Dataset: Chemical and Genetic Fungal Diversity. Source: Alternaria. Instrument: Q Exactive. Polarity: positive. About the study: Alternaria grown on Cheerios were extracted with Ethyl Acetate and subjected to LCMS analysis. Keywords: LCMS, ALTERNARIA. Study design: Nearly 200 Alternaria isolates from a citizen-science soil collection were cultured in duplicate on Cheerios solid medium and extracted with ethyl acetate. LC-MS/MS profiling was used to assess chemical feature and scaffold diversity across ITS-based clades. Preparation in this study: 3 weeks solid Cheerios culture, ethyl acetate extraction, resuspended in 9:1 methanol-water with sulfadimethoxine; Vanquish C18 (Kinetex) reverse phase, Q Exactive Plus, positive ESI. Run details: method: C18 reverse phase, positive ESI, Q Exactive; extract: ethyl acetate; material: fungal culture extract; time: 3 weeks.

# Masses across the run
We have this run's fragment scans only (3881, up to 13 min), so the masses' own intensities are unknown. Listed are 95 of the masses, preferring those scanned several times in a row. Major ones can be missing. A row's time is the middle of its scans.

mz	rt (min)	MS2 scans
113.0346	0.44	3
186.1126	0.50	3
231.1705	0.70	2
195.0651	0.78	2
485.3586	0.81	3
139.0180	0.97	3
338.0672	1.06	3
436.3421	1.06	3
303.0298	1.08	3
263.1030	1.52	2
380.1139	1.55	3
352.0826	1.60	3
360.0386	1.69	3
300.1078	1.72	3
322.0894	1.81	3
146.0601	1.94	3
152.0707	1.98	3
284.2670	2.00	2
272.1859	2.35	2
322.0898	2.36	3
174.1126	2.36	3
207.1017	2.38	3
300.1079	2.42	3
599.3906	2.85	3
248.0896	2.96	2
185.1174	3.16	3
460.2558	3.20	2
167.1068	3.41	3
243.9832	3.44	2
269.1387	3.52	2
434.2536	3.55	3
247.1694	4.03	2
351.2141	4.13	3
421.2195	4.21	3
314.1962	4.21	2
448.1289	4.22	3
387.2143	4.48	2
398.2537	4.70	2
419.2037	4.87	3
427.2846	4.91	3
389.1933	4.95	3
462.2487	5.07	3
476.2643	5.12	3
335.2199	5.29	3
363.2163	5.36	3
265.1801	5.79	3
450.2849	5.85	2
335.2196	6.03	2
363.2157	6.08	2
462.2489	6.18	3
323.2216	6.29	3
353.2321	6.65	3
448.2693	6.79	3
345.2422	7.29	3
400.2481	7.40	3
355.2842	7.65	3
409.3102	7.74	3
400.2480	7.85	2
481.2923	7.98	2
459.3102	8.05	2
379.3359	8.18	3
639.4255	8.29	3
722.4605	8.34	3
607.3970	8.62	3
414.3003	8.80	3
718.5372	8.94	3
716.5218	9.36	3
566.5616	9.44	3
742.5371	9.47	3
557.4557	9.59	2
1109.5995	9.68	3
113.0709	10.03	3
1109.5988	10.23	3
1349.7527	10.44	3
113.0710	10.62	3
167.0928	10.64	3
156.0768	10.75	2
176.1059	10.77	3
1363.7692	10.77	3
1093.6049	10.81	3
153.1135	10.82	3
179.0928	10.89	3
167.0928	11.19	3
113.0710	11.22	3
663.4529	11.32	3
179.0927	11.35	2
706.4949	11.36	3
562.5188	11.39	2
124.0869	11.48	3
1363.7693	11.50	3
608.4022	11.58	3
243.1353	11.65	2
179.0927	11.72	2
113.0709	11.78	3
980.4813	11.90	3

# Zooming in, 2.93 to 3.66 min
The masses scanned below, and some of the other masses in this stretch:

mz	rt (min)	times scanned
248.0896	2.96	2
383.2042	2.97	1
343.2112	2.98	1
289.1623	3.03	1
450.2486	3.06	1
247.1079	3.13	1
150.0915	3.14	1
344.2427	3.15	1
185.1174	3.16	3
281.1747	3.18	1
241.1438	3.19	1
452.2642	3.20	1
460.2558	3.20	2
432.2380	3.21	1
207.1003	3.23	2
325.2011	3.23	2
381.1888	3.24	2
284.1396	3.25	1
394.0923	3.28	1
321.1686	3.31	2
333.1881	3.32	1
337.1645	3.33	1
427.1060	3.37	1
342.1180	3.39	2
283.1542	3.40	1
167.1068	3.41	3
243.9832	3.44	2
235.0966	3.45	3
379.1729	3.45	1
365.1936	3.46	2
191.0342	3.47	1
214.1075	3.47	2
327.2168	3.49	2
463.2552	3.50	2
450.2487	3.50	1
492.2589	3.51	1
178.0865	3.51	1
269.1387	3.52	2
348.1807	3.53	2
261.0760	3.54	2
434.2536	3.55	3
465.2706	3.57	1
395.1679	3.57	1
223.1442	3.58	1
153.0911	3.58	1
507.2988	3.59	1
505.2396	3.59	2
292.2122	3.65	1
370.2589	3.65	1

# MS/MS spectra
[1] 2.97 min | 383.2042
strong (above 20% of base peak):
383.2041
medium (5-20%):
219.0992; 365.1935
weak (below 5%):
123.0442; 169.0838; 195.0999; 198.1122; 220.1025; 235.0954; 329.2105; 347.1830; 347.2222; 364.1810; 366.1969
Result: Ion formula C18H32NaO7+; adduct and structure open.
Peak assignments: 169.0838 C7H14NaO3+; 195.0999 C9H16NaO3+ loss of C9H16O4; 219.0992 C11H16NaO3+ loss of C7H16O4; 365.1935 C18H30NaO6+ loss of H2O; 383.2041 C18H32NaO7+ precursor

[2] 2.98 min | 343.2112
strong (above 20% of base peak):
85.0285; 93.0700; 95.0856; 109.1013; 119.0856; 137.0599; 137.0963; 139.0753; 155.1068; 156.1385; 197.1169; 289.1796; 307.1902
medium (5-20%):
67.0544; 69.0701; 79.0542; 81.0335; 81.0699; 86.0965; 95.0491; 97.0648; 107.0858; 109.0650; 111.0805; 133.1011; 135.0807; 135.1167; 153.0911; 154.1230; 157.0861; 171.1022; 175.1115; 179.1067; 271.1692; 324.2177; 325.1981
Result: Precursor loses 2 H2O to 307.1902, 3 H2O to 289.1796. Low-mass fragments fit 171.1022 C9H15O3+, 157.0861 C8H13O3+, 156.1385 C9H18NO+, 155.1068 C9H15O2+, 154.1230 C9H16NO+, 137.0963 C9H13O+, 137.0599 C8H9O2+, 135.1167 C10H15+, 135.0807 C9H11O+, 119.0856 C9H11+, 111.0805 C7H11O+, 109.1013 C8H13+, 109.0650 C7H9O+, 107.0858 C8H11+, 97.0648 C6H9O+, 95.0856 C7H11+, 95.0491 C6H7O+, 93.0700 C7H9+, 86.0965 C5H12N+, 85.0285 C4H5O2+, 81.0699 C6H9+, 81.0335 C5H5O+, 79.0542 C6H7+, 69.0701 C5H9+, 67.0544 C5H7+.

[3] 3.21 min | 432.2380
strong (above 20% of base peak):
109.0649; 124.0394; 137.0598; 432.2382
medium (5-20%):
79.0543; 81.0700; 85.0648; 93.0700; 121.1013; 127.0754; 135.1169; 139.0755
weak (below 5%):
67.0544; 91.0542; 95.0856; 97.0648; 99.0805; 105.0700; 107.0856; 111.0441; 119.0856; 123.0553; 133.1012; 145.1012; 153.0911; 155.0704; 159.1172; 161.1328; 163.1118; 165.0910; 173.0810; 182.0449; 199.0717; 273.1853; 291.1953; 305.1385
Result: Candidate ion formulas, none certain: C24H34NO6+ 0.89. Assuming C24H34NO6+: assigned ions: 305.1385 C17H21O5+, 291.1953 C18H27O3+, 273.1853 C18H25O2+, 182.0449 C8H8NO4+, 173.0810 C8H13O4+, 165.0910 C10H13O2+, 163.1118 C11H15O+, 161.1328 C12H17+, 159.1172 C12H15+, 155.0704 C8H11O3+, 153.0911 C9H13O2+, 145.1012 C11H13+, 139.0755 C8H11O2+, 137.0598 C8H9O2+, 135.1169 C10H15+, 127.0754 C7H11O2+, 119.0856 C9H11+, 111.0441 C6H7O2+, 109.0649 C7H9O+, 107.0856 C8H11+, 105.0700 C8H9+, 99.0805 C6H11O+, 97.0648 C6H9O+, 95.0856 C7H11+, 93.0700 C7H9+, 91.0542 C7H7+, 85.0648 C5H9O+, 81.0700 C6H9+, 79.0543 C6H7+, 67.0544 C5H7+.

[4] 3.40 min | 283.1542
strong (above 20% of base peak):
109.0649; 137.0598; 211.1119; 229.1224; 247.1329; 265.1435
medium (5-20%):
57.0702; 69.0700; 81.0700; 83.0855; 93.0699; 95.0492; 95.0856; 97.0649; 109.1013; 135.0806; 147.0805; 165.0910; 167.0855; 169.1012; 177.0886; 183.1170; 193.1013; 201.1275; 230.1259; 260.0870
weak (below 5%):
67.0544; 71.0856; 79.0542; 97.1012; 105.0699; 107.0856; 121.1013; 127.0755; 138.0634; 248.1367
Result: Ion formula C15H23O5+; adduct and structure open.
Peak assignments: 57.0702 C4H9+; 67.0544 C5H7+; 69.0700 C5H9+; 71.0856 C5H11+; 81.0700 C6H9+; 83.0855 C6H11+; 93.0699 C7H9+ loss of C8H14O5; 95.0492 C6H7O+ loss of C9H16O4; 95.0856 C7H11+ loss of C8H12O5; 97.0649 C6H9O+ loss of C9H14O4; 97.1012 C7H13+ loss of C8H10O5; 105.0699 C8H9+ loss of C7H14O5; 107.0856 C8H11+ loss of C7H12O5; 109.0649 C7H9O+ loss of C8H14O4; 109.1013 C8H13+ loss of C7H10O5; 127.0755 C7H11O2+ loss of C8H12O3; 135.0806 C9H11O+ loss of C6H12O4; 137.0598 C8H9O2+ loss of C7H14O3; 147.0805 C10H11O+ loss of C5H12O4; 165.0910 C10H13O2+ loss of C5H10O3; 167.0855 C13H11+; 169.1012 C13H13+; 183.1170 C14H15+; 193.1013 C15H13+; 201.1275 C14H17O+; 211.1119 C15H15O+; 229.1224 C15H17O2+ loss of 3 H2O; 247.1329 C15H19O3+ loss of 2 H2O; 265.1435 C15H21O4+ loss of H2O

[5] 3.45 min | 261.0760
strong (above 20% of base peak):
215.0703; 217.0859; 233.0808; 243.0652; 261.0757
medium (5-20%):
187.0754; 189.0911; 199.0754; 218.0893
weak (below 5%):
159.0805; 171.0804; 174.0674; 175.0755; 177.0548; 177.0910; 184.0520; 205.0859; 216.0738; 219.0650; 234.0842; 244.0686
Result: Likely formula C14H12O5 ([M+H]+, ion C14H13O5+).
Ranked candidates: 1-deoxyrubralactone, COc1cc(O)c2c(=O)oc3c(c2c1)C(C)CC3=O as [M+H]+ (19%); Alternarienonic acid, COc1cc(O)c(C(=O)O)c(C2=C(C)CC(O)C2=O)c1 as [M+H-H2O]+ (7%); none of these (74%)
Peak assignments: 187.0754 C12H11O2+ loss of C2H2O3; 189.0911 C12H13O2+ loss of C2O3; 199.0754 C13H11O2+ loss of CH2O3; 215.0703 C13H11O3+ loss of CH2O2; 217.0859 C13H13O3+ loss of CO2; 233.0808 C13H13O4+ loss of CO; 243.0652 C14H11O4+ loss of H2O; 261.0757 C14H13O5+ precursor

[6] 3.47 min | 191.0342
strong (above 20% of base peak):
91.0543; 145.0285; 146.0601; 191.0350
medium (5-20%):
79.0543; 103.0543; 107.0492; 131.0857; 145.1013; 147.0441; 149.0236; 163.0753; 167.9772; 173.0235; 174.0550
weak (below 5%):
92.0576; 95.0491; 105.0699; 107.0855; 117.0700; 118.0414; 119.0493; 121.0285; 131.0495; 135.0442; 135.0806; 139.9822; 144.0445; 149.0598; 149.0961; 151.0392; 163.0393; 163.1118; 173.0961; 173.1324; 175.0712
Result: Ion formula C10H7O4+; adduct and structure open.
Ranked candidates for C10H6O4 [M+H]+: 2-oxochromene-6-carboxylic acid, O=C(O)c1ccc2oc(=O)ccc2c1 (10%); none of these (90%)
Peak assignments: 91.0543 C7H7+ loss of C3O4; 103.0543 C8H7+ loss of C2O4; 107.0492 C7H7O+ loss of C3O3; 119.0493 C8H7O+ loss of C2O3; 145.0285 C9H5O2+ loss of CH2O2; 147.0441 C9H7O2+ loss of CO2; 149.0236 C8H5O3+ loss of C2H2O; 191.0350 C10H7O4+ precursor

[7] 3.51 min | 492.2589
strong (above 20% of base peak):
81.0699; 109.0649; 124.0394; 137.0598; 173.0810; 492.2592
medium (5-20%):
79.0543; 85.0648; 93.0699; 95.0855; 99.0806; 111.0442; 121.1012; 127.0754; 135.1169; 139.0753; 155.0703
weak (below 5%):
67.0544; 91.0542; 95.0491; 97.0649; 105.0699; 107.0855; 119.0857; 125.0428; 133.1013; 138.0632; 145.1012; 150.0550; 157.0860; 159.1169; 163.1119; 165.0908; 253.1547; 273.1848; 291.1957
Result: Ion formula probably C26H38NO8+.
Peak assignments: 67.0544 C5H7+; 79.0543 C6H7+; 81.0699 C6H9+; 85.0648 C5H9O+; 91.0542 C7H7+; 93.0699 C7H9+; 95.0491 C6H7O+; 95.0855 C7H11+; 97.0649 C6H9O+; 99.0806 C6H11O+; 105.0699 C8H9+; 107.0855 C8H11+; 109.0649 C7H9O+; 111.0442 C6H7O2+; 119.0857 C9H11+; 124.0394 C6H6NO2+; 127.0754 C7H11O2+; 135.1169 C10H15+; 137.0598 C8H9O2+; 139.0753 C8H11O2+; 145.1012 C11H13+; 150.0550 C8H8NO2+; 155.0703 C8H11O3+; 159.1169 C12H15+; 163.1119 C11H15O+; 165.0908 C10H13O2+; 173.0810 C8H13O4+; 273.1848 C18H25O2+; 291.1957 C18H27O3+; 492.2592 C26H38NO8+ precursor

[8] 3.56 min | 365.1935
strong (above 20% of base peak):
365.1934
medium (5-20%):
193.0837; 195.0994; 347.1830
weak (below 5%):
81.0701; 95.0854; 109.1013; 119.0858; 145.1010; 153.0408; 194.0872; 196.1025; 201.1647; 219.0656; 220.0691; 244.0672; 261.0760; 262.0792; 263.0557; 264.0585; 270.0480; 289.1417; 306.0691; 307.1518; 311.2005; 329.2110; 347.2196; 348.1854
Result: Ion formula C18H30NaO6+; adduct and structure open.
Peak assignments: 81.0701 C6H9+; 109.1013 C8H13+; 119.0858 C9H11+; 193.0837 C9H14NaO3+ loss of C9H16O3; 195.0994 C9H16NaO3+ loss of C9H14O3; 289.1417 C15H22NaO4+ loss of C3H8O2; 307.1518 C15H24NaO5+ loss of C3H6O; 347.1830 C18H28NaO5+ loss of H2O; 365.1934 C18H30NaO6+ precursor

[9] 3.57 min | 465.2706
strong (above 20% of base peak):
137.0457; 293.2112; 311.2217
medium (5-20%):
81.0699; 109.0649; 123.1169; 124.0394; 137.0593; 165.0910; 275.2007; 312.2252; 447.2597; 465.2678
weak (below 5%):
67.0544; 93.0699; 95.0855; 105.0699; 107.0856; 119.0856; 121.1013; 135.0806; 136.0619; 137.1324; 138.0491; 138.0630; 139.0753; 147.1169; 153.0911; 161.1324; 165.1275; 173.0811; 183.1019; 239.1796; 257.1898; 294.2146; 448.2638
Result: Candidate ion formulas, none certain: C23H37N4O6+ 0.78. Top candidate: [M+H]+ of C23H36N4O6. Assuming C23H37N4O6+: peaks explained: 447.2597 C23H35N4O5+, 311.2217 C18H31O4+, 293.2112 C18H29O3+, 275.2007 C18H27O2+, 165.0910 C10H13O2+, 137.0593 C8H9O2+, 137.0457 C5H5N4O+, 124.0394 C6H6NO2+, 123.1169 C9H15+, 109.0649 C7H9O+, 95.0855 C7H11+, 81.0699 C6H9+.

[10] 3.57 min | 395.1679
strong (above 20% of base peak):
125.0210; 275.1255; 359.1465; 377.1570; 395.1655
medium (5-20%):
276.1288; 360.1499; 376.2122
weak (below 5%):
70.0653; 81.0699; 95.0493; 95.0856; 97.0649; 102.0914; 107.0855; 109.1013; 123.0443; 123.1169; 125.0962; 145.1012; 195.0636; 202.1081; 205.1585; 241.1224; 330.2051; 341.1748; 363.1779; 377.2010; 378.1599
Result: Likely formula C18H28O8 ([M+Na]+, ion C18H28NaO8+).
Peak assignments: 125.0210 C4H6NaO3+; 275.1255 C14H20NaO4+ loss of C4H8O4; 377.1570 C18H26NaO7+ loss of H2O; 395.1655 C18H28NaO8+ precursor

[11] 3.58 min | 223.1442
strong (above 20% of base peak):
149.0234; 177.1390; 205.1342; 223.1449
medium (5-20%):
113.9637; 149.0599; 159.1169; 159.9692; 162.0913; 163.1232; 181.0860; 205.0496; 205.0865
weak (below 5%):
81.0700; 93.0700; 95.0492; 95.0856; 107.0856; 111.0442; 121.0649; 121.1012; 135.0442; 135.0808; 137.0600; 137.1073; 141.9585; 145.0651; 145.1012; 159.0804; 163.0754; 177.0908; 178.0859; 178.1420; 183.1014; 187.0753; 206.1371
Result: Ion formula C12H19N2O2+; adduct and structure open.
Peak assignments: 93.0700 C7H9+ loss of C5H10N2O2; 95.0492 C6H7O+ loss of C6H12N2O; 107.0856 C8H11+ loss of C4H8N2O2; 111.0442 C6H7O2+ loss of C6H12N2; 121.0649 C8H9O+ loss of C4H10N2O; 135.0442 C8H7O2+ loss of C4H12N2; 135.0808 C9H11O+ loss of C3H8N2O; 137.0600 C8H9O2+ loss of C4H10N2; 137.1073 C8H13N2+ loss of C4H6O2; 145.0651 C10H9O+; 145.1012 C11H13+ loss of CH6N2O2; 149.0599 C9H9O2+ loss of C3H10N2; 159.0804 C11H11O+; 162.0913 C10H12NO+ loss of C2H7NO; 163.0754 C10H11O2+ loss of C2H8N2; 163.1232 C10H15N2+ loss of C2H4O2; 177.0908 C11H13O2+ loss of CH6N2; 177.1390 C11H17N2+ loss of CH2O2; 178.0859 C10H12NO2+ loss of C2H7N; 205.1342 C12H17N2O+ loss of H2O; 223.1449 C12H19N2O2+ precursor

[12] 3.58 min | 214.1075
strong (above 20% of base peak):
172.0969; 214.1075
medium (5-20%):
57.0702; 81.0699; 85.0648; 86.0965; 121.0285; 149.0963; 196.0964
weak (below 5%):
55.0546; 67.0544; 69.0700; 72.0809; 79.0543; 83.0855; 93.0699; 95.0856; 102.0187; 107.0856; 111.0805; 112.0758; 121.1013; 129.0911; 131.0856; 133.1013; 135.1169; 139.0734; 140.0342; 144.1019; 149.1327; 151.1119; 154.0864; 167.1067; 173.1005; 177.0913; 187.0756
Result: Ion formula C10H16NO4+; adduct and structure open.
Peak assignments: 57.0702 C4H9+ loss of C6H7NO4; 81.0699 C6H9+ loss of C4H7NO4; 85.0648 C5H9O+ loss of C5H7NO3; 86.0965 C5H12N+ loss of C5H4O4; 93.0699 C7H9+ loss of C3H7NO4; 121.0285 C7H5O2+; 172.0969 C8H14NO3+ loss of C2H2O; 196.0964 C10H14NO3+ loss of H2O; 214.1075 C10H16NO4+ precursor

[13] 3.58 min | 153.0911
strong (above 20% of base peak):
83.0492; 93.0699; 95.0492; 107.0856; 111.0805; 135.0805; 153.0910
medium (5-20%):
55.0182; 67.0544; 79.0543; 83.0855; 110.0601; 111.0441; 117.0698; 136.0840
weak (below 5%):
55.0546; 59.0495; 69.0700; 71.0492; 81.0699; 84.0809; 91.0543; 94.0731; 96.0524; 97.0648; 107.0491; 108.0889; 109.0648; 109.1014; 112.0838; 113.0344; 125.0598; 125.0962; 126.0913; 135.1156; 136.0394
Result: Ion formula C9H13O2+; adduct and structure open.
Peak assignments: 55.0182 C3H3O+ loss of C6H10O; 67.0544 C5H7+ loss of C4H6O2; 71.0492 C4H7O+ loss of C5H6O; 79.0543 C6H7+ loss of C3H6O2; 83.0492 C5H7O+ loss of C4H6O; 83.0855 C6H11+ loss of C3H2O2; 91.0543 C7H7+ loss of C2H6O2; 93.0699 C7H9+ loss of C2H4O2; 95.0492 C6H7O+ loss of C3H6O; 107.0856 C8H11+ loss of CH2O2; 109.0648 C7H9O+ loss of C2H4O; 111.0441 C6H7O2+ loss of C3H6; 111.0805 C7H11O+ loss of C2H2O; 117.0698 C9H9+ loss of 2 H2O; 125.0962 C8H13O+ loss of CO; 135.0805 C9H11O+ loss of H2O; 153.0910 C9H13O2+ precursor

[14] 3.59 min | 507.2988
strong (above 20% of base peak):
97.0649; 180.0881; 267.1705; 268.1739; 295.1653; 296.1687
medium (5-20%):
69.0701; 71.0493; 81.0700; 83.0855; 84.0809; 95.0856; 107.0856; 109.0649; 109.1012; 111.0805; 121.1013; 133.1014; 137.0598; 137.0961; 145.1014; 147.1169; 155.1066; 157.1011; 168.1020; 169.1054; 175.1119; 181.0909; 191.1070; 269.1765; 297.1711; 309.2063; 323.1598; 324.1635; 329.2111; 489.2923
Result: Low-mass fragments fit 157.1011 C12H13+, 155.1066 C9H15O2+, 147.1169 C11H15+, 145.1014 C11H13+, 137.0961 C9H13O+, 111.0805 C7H11O+, 109.1012 C8H13+, 109.0649 C7H9O+, 107.0856 C8H11+, 97.0649 C6H9O+, 95.0856 C7H11+, 84.0809 C5H10N+, 83.0855 C6H11+, 81.0700 C6H9+, 71.0493 C4H7O+, 69.0701 C5H9+.

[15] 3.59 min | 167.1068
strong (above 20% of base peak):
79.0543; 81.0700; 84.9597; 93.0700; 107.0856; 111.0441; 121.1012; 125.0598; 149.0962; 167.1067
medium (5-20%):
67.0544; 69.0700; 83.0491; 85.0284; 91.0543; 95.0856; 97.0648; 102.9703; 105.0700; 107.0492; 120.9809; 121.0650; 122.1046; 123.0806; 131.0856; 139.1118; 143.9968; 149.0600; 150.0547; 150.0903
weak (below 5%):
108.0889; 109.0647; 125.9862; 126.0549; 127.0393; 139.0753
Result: Likely formula C10H14O2 ([M+H]+, ion C10H15O2+).
Ranked candidates for C10H14O2 [M+H]+: Perillic acid, C=C(C)C1CC=C(C(=O)O)CC1 (20%); myrtenic acid, CC1(C)C2CC=C(C(=O)O)C1C2 (6%); none of these (74%)
Peak assignments: 67.0544 C5H7+ loss of C5H8O2; 69.0700 C5H9+ loss of C5H6O2; 79.0543 C6H7+ loss of C4H8O2; 81.0700 C6H9+ loss of C4H6O2; 83.0491 C5H7O+ loss of C5H8O; 85.0284 C4H5O2+ loss of C6H10; 91.0543 C7H7+ loss of C3H8O2; 93.0700 C7H9+ loss of C3H6O2; 95.0856 C7H11+ loss of C3H4O2; 97.0648 C6H9O+ loss of C4H6O; 105.0700 C8H9+ loss of C2H6O2; 107.0492 C7H7O+ loss of C3H8O; 107.0856 C8H11+ loss of C2H4O2; 109.0647 C7H9O+ loss of C3H6O; 111.0441 C6H7O2+ loss of C4H8; 121.0650 C8H9O+ loss of C2H6O; 123.0806 C8H11O+ loss of C2H4O; 125.0598 C7H9O2+ loss of C3H6; 131.0856 C10H11+ loss of 2 H2O; 139.0753 C8H11O2+ loss of C2H4; 139.1118 C9H15O+ loss of CO; 149.0962 C10H13O+ loss of H2O; 167.1067 C10H15O2+ precursor

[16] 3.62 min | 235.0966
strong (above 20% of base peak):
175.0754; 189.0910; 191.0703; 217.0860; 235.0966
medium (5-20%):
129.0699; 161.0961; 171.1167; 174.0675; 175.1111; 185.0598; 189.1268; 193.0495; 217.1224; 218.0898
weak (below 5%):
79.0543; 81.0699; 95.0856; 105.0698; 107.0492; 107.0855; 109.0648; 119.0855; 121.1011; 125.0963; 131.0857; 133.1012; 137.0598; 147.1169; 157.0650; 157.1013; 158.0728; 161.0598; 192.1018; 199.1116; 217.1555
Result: Likely formula C13H14O4 ([M+H]+, ion C13H15O4+).
Peak assignments: 107.0855 C8H11+ loss of C5H4O4; 119.0855 C9H11+ loss of C4H4O4; 129.0699 C10H9+ loss of C3H6O4; 137.0598 C8H9O2+ loss of C5H6O2; 157.1013 C12H13+ loss of CH2O4; 161.0961 C11H13O+ loss of C2H2O3; 175.0754 C11H11O2+ loss of C2H4O2; 185.0598 C12H9O2+; 189.0910 C12H13O2+ loss of CH2O2; 191.0703 C11H11O3+ loss of C2H4O; 193.0495 C10H9O4+ loss of C3H6; 217.0860 C13H13O3+ loss of H2O; 235.0966 C13H15O4+ precursor

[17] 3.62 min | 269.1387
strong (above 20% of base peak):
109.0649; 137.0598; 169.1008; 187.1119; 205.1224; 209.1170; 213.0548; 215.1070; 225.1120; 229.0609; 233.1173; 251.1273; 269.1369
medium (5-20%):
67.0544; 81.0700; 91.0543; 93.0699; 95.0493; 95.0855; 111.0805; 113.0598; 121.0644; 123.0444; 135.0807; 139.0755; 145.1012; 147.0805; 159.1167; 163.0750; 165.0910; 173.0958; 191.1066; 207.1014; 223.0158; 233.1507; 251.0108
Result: Ion formula C14H21O5+; adduct and structure open.
Peak assignments: 67.0544 C5H7+; 81.0700 C6H9+ loss of C8H12O5; 91.0543 C7H7+ loss of C7H14O5; 93.0699 C7H9+ loss of C7H12O5; 95.0493 C6H7O+ loss of C8H14O4; 95.0855 C7H11+ loss of C7H10O5; 109.0649 C7H9O+ loss of C7H12O4; 111.0805 C7H11O+ loss of C7H10O4; 113.0598 C6H9O2+ loss of C8H12O3; 121.0644 C8H9O+ loss of C6H12O4; 123.0444 C7H7O2+ loss of C7H14O3; 135.0807 C9H11O+ loss of C5H10O4; 137.0598 C8H9O2+ loss of C6H12O3; 139.0755 C8H11O2+ loss of C6H10O3; 145.1012 C11H13+ loss of C3H8O5; 147.0805 C10H11O+ loss of C4H10O4; 159.1167 C12H15+ loss of C2H6O5; 163.0750 C10H11O2+ loss of C4H10O3; 165.0910 C10H13O2+ loss of C4H8O3; 169.1008 C13H13+; 173.0958 C12H13O+; 187.1119 C13H15O+; 191.1066 C12H15O2+ loss of C2H6O3; 205.1224 C13H17O2+ loss of CH2O2 + H2O; 207.1014 C12H15O3+ loss of C2H6O2; 209.1170 C12H17O3+ loss of C2H4O2; 215.1070 C14H15O2+ loss of 3 H2O; 225.1120 C12H17O4+ loss of C2H4O; 233.1173 C14H17O3+ loss of 2 H2O; 251.1273 C14H19O4+ loss of H2O; 269.1369 C14H21O5+ precursor

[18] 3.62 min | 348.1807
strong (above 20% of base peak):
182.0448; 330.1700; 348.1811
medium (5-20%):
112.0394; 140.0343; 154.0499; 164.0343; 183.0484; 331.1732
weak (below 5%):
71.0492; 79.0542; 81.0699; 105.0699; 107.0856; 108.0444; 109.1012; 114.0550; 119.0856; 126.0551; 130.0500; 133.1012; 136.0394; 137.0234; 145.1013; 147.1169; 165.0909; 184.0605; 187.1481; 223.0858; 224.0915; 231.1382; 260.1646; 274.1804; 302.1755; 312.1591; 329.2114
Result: Likely formula C19H25NO5 ([M+H]+, ion C19H26NO5+).
Peak assignments: 112.0394 C5H6NO2+; 136.0394 C7H6NO2+; 140.0343 C6H6NO3+; 154.0499 C7H8NO3+ loss of C12H18O2; 164.0343 C8H6NO3+ loss of C11H20O2; 182.0448 C8H8NO4+ loss of C11H18O; 312.1591 C19H22NO3+ loss of 2 H2O; 330.1700 C19H24NO4+ loss of H2O; 348.1811 C19H26NO5+ precursor

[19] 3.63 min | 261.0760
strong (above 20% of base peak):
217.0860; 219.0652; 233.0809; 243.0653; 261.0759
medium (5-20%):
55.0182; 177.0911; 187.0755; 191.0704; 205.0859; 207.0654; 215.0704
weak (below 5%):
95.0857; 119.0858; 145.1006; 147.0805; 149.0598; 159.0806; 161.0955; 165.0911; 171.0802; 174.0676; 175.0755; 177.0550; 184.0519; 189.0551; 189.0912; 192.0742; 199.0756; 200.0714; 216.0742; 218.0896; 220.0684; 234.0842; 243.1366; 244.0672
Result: Ion formula C14H13O5+; adduct and structure open.
Peak assignments: 55.0182 C3H3O+; 177.0911 C11H13O2+ loss of C3O3; 187.0755 C12H11O2+ loss of C2H2O3; 189.0912 C12H13O2+ loss of C2O3; 191.0704 C11H11O3+ loss of C3H2O2; 199.0756 C13H11O2+ loss of CH2O3; 205.0859 C12H13O3+ loss of C2O2; 207.0654 C11H11O4+ loss of C3H2O; 215.0704 C13H11O3+ loss of CH2O2; 217.0860 C13H13O3+ loss of CO2; 219.0652 C12H11O4+ loss of C2H2O; 233.0809 C13H13O4+ loss of CO; 243.0653 C14H11O4+ loss of H2O; 261.0759 C14H13O5+ precursor

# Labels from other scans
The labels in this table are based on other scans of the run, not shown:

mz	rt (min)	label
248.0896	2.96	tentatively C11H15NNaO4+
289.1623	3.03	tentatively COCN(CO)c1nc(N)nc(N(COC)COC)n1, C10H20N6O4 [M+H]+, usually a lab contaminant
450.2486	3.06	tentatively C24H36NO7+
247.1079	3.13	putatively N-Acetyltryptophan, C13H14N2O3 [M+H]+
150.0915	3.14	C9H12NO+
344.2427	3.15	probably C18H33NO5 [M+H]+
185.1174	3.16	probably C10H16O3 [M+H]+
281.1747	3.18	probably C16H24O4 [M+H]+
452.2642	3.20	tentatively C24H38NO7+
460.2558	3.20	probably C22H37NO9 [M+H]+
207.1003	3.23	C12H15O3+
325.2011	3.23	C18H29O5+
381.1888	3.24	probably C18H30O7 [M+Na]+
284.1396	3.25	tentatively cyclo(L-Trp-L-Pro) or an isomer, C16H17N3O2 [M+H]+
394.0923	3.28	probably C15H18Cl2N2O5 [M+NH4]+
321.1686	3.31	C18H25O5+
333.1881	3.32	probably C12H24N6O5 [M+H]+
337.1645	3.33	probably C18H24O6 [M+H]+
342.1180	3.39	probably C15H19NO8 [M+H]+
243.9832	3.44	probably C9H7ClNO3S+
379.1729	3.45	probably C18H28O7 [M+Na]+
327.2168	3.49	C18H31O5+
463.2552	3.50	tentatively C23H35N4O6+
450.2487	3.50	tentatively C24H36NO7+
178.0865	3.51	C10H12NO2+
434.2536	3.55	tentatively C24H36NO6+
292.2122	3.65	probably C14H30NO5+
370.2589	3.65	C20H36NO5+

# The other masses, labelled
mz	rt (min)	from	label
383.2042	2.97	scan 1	C18H32NaO7+
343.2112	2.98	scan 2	not assigned
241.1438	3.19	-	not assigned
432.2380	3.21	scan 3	not assigned
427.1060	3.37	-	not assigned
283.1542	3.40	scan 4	C15H23O5+
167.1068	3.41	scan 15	probably C10H14O2 [M+H]+
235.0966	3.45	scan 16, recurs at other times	probably C13H14O4 [M+H]+ (perhaps background, or a peak's tail)
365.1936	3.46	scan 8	C18H30NaO6+
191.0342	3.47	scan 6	C10H7O4+
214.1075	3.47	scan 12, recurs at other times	C10H16NO4+ (perhaps background, or a peak's tail)
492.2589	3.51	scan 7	tentatively C26H38NO8+
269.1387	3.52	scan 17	C14H21O5+
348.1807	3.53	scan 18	probably C19H25NO5 [M+H]+
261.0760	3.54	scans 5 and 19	probably C14H12O5 [M+H]+
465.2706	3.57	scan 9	not assigned
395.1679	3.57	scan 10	probably C18H28O8 [M+Na]+
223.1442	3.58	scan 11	C12H19N2O2+
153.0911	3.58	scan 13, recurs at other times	C9H13O2+ (perhaps background, or a peak's tail)
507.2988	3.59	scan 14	not assigned
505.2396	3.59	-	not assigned